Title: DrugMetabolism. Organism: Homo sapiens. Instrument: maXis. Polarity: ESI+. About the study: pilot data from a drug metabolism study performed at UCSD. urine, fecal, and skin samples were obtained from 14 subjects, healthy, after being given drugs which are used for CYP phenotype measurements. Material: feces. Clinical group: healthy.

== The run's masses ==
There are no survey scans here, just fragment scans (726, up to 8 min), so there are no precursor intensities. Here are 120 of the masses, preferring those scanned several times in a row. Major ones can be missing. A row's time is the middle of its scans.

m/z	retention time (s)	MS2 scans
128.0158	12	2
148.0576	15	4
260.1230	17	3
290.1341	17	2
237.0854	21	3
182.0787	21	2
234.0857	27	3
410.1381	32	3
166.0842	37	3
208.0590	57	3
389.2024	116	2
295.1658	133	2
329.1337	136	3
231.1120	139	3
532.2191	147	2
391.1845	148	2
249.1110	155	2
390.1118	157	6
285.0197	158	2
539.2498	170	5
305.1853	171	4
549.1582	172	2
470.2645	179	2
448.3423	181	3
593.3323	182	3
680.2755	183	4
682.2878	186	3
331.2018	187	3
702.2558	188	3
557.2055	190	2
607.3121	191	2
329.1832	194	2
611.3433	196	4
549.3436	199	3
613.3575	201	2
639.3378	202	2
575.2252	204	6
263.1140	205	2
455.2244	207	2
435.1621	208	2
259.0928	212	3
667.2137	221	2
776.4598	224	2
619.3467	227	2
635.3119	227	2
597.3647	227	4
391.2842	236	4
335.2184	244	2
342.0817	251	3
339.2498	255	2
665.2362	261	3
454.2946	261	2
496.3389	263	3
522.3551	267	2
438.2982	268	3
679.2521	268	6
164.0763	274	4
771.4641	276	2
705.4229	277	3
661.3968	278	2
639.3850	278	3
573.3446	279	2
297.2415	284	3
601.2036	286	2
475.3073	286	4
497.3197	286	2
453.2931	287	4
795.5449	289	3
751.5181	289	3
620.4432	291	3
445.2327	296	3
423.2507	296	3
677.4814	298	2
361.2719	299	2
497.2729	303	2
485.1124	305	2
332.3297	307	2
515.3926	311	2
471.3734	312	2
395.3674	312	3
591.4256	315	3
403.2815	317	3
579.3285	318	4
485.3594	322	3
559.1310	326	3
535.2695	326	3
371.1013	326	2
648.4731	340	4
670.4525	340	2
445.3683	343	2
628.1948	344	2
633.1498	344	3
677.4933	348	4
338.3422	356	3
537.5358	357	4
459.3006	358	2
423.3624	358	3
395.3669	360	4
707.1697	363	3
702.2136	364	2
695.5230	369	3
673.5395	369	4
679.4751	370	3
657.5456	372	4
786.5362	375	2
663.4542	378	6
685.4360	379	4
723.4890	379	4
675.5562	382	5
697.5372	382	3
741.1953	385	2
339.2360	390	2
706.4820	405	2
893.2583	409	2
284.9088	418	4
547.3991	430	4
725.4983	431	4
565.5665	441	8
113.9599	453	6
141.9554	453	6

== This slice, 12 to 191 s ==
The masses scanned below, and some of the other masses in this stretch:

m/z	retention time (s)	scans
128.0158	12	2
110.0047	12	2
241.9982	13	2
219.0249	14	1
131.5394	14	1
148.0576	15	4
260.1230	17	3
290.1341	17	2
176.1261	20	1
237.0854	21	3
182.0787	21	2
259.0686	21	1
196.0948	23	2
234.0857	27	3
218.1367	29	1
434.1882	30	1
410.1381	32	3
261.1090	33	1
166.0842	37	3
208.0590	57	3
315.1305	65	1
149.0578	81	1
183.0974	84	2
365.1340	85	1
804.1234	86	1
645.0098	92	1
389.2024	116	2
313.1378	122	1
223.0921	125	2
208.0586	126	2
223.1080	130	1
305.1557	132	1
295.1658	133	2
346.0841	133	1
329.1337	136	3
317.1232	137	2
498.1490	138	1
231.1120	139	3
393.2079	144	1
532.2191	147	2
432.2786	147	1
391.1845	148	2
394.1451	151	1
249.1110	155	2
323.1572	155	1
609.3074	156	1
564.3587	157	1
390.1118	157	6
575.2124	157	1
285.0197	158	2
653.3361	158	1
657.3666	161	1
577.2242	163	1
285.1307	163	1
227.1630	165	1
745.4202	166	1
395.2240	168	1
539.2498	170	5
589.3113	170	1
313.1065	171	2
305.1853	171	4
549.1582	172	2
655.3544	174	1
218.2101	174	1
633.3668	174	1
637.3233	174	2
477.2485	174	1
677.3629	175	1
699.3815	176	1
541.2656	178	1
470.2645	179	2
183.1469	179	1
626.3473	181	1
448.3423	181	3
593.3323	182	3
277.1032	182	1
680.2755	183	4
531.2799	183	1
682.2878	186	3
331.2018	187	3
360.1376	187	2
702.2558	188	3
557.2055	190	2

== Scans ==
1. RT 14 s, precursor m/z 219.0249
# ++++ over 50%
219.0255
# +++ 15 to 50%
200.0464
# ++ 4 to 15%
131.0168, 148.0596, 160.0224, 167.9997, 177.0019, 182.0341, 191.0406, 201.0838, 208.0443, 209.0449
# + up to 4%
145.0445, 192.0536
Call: Unassigned.

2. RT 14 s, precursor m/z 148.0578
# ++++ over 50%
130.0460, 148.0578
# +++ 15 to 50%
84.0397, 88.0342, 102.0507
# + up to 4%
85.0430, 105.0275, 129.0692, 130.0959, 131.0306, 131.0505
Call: Tentative composition C3H11NNaO4+. Another ion of the same compound would help confirm this.

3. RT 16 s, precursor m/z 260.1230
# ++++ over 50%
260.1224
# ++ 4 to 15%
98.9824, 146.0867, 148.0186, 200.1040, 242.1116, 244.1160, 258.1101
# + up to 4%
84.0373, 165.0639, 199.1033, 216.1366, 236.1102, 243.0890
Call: Precursor loses H2O to 242.1116.

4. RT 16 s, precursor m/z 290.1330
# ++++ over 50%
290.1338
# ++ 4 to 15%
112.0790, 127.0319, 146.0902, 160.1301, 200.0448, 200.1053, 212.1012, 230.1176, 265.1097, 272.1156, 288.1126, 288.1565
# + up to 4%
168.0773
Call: By mass alone: 146.0902 C5H12N3O2+.

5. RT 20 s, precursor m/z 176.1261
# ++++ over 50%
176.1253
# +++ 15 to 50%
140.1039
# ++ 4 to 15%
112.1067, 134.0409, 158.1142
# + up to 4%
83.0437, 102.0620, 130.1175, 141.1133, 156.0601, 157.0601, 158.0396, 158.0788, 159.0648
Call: Tentative composition C8H18NO3+. A better scan would help confirm this.

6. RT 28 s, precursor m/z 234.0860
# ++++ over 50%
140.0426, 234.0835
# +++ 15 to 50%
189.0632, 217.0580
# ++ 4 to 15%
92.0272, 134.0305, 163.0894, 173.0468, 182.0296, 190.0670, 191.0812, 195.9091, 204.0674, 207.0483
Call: Precursor loses NH3 to 217.0580, CH3NO to 189.0632.

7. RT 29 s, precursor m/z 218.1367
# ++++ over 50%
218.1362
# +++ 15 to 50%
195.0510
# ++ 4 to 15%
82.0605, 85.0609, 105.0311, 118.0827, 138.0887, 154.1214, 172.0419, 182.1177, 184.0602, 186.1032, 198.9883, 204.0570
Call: Ion formula C10H20NO4+; adduct and structure open. A better scan would help confirm this.

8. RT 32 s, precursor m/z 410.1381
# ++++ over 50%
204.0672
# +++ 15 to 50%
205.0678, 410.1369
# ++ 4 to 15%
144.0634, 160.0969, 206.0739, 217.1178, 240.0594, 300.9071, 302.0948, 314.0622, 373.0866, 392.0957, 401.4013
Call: Formula candidates: C18H24N3O6S+, score 0.14.

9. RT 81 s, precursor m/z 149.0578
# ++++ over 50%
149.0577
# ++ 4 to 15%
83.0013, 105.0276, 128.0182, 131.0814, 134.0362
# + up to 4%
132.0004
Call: Tentative composition C7H10NaO2+. A better scan would help confirm this.

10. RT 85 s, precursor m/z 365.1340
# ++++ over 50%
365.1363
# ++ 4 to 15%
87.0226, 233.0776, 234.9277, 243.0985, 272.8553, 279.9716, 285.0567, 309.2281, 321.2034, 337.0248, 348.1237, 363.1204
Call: Tentative composition C20H22NaO5+. Another ion of the same compound would help confirm this.

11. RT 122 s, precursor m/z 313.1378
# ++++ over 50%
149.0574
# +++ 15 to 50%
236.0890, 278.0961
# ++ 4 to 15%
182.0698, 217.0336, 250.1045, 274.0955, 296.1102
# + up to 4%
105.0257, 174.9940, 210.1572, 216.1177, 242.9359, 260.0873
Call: Tentative composition C14H21N2O6+. A better scan would help confirm this.
Assigned peaks: m/z 149.0574 C9H9O2+; m/z 236.0890 C12H14NO4+ loss of C2H7NO2; m/z 250.1045 C13H16NO4+ loss of CH5NO2; m/z 296.1102 C14H18NO6+ loss of NH3

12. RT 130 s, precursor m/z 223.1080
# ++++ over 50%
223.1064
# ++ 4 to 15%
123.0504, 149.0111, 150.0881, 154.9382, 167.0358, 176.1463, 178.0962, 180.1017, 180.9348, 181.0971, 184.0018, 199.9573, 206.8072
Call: Tentative composition C11H15N2O3+. Another ion of the same compound would help confirm this.

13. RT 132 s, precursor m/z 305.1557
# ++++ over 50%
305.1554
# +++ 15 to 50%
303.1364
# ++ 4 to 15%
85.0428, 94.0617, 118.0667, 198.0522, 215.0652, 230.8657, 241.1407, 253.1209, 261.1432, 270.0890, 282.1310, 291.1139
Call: Tentative composition C12H26NaO7+. Another ion of the same compound would help confirm this.

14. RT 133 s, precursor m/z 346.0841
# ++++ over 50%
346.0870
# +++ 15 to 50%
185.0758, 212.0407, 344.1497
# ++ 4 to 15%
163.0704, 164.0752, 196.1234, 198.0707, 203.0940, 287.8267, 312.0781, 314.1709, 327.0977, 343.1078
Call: Ion formula C16H16N3O4S+; adduct and structure open. A better scan would help confirm this.

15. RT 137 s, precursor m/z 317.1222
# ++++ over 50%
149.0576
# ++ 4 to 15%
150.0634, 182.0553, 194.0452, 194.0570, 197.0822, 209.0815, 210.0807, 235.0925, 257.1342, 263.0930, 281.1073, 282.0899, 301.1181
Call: Likely formula C14H20O8 ([M+H]+, ion C14H21O8+). A better scan would help confirm this.
Assigned peaks: m/z 149.0576 C9H9O2+; m/z 209.0815 C11H13O4+; m/z 263.0930 C14H15O5+ loss of 3 H2O

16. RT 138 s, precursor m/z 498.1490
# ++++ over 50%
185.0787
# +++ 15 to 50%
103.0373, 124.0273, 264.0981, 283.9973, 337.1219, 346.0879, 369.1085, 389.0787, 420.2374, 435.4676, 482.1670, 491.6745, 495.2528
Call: Precursor loses C5H7NO3 to 369.1085. By mass alone: 103.0373 C4H7O3+.

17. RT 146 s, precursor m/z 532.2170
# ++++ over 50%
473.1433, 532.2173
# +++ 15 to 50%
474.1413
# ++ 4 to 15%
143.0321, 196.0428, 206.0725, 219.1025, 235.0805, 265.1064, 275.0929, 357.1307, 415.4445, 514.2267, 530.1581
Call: Precursor loses C3H9N to 473.1433. Formula candidates: C27H34NO10+, score 0.26.

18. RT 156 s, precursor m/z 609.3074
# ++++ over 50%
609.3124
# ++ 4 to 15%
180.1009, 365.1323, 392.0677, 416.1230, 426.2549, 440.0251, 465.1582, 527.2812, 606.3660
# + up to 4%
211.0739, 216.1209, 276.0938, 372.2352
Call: Tentative composition C26H50NaO14+. Another ion of the same compound would help confirm this.

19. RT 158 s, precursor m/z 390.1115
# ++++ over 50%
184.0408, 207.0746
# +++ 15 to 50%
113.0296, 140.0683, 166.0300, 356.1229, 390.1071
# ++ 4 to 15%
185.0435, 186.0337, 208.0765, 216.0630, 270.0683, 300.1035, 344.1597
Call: Tentative: cefprozil (C18H19N3O5S, [M+H]+), CC=CC1=C(C(=O)O)N2C(=O)C(NC(=O)C(N)c3ccc(O)cc3)C2SC1, or a close isomer. (Organoheterocyclic compounds / Lactams).
Assigned peaks: m/z 140.0683 C7H10NO2+; m/z 166.0300 C8H8NOS+; m/z 184.0408 C8H10NO2S+; m/z 207.0746 C10H11N2O3+; m/z 356.1229 C18H18N3O5+ loss of H2S; m/z 390.1071 C18H20N3O5S+ (precursor)

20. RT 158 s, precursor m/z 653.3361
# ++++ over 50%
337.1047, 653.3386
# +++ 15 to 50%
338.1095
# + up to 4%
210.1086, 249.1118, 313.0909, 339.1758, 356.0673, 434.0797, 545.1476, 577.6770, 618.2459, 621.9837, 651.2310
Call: Tentative composition C28H54NaO15+. Another ion of the same compound would help confirm this.

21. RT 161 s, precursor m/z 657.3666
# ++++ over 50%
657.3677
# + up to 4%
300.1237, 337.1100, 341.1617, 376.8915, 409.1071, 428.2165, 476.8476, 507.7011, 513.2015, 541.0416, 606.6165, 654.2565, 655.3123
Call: Tentative composition C28H58NaO15+. Another ion of the same compound would help confirm this.

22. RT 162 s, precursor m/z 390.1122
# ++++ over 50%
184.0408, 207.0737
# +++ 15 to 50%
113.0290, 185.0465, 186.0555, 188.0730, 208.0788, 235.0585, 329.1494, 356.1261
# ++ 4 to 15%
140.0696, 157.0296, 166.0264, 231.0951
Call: cefprozil, CC=CC1=C(C(=O)O)N2C(=O)C(NC(=O)C(N)c3ccc(O)cc3)C2SC1 or a close isomer (C18H19N3O5S, [M+H]+).
Assigned peaks: m/z 140.0696 C7H10NO2+; m/z 184.0408 C8H10NO2S+; m/z 188.0730 C8H14NO2S+; m/z 207.0737 C10H11N2O3+; m/z 356.1261 C18H18N3O5+ loss of H2S

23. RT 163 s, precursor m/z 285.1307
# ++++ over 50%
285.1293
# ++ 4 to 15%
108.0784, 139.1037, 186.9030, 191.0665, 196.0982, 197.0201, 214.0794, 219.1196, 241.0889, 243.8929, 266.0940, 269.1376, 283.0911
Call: Ion formula C12H22NaO6+; adduct and structure open. Another ion of the same compound would help confirm this.

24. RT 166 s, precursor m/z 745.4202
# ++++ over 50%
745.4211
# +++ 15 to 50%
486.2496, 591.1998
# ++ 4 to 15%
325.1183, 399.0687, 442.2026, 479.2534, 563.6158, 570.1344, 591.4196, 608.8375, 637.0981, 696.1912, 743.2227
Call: Ion formula C32H66NaO17+; adduct and structure open. Another ion of the same compound would help confirm this.

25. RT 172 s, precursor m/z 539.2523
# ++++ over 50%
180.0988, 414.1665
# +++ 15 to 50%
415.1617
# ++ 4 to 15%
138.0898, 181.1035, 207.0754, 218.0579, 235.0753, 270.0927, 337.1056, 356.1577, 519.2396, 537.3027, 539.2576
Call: Level 4: C26H31FN8O4 | [M+H]+.
Assigned peaks: m/z 519.2396 C26H31N8O4+ loss of HF

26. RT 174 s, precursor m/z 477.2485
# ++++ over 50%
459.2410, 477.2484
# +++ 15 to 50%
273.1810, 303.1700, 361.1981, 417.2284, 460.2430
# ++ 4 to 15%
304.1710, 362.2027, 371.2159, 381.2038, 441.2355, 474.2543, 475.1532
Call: Ion formula C26H37O8+; adduct and structure open. A better scan would help confirm this.

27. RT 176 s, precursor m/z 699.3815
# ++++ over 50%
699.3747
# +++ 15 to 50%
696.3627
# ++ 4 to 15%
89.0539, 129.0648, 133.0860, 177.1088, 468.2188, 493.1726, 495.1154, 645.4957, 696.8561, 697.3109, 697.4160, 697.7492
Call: No confident match or formula.

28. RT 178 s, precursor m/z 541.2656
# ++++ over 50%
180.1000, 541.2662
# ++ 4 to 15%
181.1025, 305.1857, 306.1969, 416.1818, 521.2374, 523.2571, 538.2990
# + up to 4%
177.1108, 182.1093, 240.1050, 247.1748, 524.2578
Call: Tentative composition C27H41O11+. A better scan would help confirm this.
Assigned peaks: m/z 177.1108 C8H17O4+; m/z 523.2571 C27H39O10+ loss of H2O; m/z 541.2662 C27H41O11+ (precursor)
Possible structures for C27H40O11 [M+H]+ (probability): CC12CCC(OC3OC(C(=O)O)C(O)C(O)C3O)CC1CCC1C2C(=O)CC2(C)C1CCC2(O)C(=O)CO, p=22%; CC12CCC(O)CC1CCC1C2C(=O)CC2(C)C1CCC2(O)C(=O)COC1OC(C(=O)O)C(O)C(O)C1O, p=4%; other, p=74%

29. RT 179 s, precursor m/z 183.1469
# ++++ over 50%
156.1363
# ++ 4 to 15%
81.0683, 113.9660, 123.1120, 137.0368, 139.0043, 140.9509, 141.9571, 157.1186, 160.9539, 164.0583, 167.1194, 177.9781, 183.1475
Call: Likely formula C10H18N2O ([M+H]+, ion C10H19N2O+). A better scan would help confirm this.
Assigned peaks: m/z 81.0683 C6H9+; m/z 156.1363 C9H18NO+ loss of HCN; m/z 183.1475 C10H19N2O+ (precursor)

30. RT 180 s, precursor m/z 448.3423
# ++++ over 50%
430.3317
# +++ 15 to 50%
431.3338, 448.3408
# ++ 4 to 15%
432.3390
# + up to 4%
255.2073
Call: Ion formula C27H46NO4+; adduct and structure open. Likely class: Steroids and steroid derivatives.
Assigned peaks: m/z 430.3317 C27H44NO3+ loss of H2O; m/z 448.3408 C27H46NO4+ (precursor)

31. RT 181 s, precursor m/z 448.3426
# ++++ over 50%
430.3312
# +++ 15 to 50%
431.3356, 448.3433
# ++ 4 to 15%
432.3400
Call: Ion formula C27H46NO4+; adduct and structure open. Likely class: Steroids and steroid derivatives.
Assigned peaks: m/z 430.3312 C27H44NO3+ loss of H2O; m/z 448.3433 C27H46NO4+ (precursor)

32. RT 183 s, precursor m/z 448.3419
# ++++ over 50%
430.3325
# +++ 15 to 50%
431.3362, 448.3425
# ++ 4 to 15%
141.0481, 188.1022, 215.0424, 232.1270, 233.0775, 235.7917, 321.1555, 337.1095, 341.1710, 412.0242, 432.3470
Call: Tentative composition C27H46NO4+.
Assigned peaks: m/z 233.0775 C13H13O4+; m/z 430.3325 C27H44NO3+ loss of H2O; m/z 448.3425 C27H46NO4+ (precursor)

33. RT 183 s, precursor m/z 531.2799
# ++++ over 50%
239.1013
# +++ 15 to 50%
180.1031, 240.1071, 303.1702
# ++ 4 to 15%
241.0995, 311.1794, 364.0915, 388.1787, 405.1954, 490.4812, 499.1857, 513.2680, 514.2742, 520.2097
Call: Precursor loses H2O to 513.2680. Formula candidates: C27H39N4O7+, score 0.09.

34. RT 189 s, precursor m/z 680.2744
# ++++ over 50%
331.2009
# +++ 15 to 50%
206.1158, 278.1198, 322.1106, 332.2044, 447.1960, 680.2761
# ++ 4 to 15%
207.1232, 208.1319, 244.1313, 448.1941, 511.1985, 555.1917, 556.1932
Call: Formula candidates: C29H46NO17+, score 0.14.

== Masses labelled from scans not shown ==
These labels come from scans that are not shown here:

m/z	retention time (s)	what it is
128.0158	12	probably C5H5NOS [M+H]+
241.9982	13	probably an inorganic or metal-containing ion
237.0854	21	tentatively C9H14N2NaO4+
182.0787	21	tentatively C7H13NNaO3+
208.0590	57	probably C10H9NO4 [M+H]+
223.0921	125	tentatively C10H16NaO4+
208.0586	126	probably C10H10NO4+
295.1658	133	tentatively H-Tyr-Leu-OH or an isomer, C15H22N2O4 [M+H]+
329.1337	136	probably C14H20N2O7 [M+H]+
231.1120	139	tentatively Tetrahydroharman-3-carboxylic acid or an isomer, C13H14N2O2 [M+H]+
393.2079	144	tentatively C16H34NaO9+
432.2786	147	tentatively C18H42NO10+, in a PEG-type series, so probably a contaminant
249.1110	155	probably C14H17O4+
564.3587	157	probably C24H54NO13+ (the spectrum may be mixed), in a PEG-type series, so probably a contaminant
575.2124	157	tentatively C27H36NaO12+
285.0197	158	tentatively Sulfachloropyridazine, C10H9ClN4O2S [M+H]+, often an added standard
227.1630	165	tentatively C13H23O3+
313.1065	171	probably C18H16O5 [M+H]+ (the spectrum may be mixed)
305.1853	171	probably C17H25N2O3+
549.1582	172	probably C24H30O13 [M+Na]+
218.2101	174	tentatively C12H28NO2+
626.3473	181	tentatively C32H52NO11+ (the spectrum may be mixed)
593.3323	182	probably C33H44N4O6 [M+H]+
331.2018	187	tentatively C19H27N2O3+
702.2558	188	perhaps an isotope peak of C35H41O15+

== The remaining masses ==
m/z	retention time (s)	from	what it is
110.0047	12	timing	probably [M+H-H2O]+ of the molecule that gives 128.0158 (C5H5NOS)
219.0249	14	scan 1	not assigned
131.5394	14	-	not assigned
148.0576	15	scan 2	tentatively C3H11NNaO4+
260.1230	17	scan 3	not assigned
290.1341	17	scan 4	not assigned
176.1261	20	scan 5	tentatively C8H18NO3+
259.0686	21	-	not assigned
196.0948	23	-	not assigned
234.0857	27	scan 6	not assigned
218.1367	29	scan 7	probably C10H20NO4+
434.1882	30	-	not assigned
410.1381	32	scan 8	not assigned
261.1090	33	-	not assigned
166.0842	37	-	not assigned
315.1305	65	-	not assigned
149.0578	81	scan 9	tentatively C7H10NaO2+
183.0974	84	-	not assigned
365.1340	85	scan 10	tentatively C20H22NaO5+
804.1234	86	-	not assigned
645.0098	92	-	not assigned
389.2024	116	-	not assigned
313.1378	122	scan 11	tentatively C14H21N2O6+
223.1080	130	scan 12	tentatively C11H15N2O3+
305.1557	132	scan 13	tentatively C12H26NaO7+
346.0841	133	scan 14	probably C16H16N3O4S+
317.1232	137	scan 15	probably C14H20O8 [M+H]+
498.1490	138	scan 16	not assigned
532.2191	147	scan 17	not assigned
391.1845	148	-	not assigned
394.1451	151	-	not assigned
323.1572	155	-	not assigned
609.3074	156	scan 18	tentatively C26H50NaO14+
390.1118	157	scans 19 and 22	cefprozil or an isomer, C18H19N3O5S [M+H]+
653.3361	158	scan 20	tentatively C28H54NaO15+
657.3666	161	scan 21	tentatively C28H58NaO15+
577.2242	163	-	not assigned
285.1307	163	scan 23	probably C12H22NaO6+
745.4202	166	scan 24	probably C32H66NaO17+
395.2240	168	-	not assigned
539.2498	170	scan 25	probably C26H31FN8O4 [M+H]+
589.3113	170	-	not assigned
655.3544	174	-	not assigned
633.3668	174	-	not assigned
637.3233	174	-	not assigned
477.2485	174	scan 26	probably C26H37O8+
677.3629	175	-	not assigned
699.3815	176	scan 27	not assigned
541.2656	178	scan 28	tentatively C27H41O11+
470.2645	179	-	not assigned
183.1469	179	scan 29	probably C10H18N2O [M+H]+
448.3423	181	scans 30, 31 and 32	C27H46NO4+
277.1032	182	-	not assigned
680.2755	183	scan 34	not assigned
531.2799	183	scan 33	not assigned
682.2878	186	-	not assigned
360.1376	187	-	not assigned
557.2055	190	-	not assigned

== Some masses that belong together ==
- At 12 s, 2 masses probably come from one molecule, C5H5NOS: 128.0158 [M+H]+ and 110.0047 [M+H-H2O]+.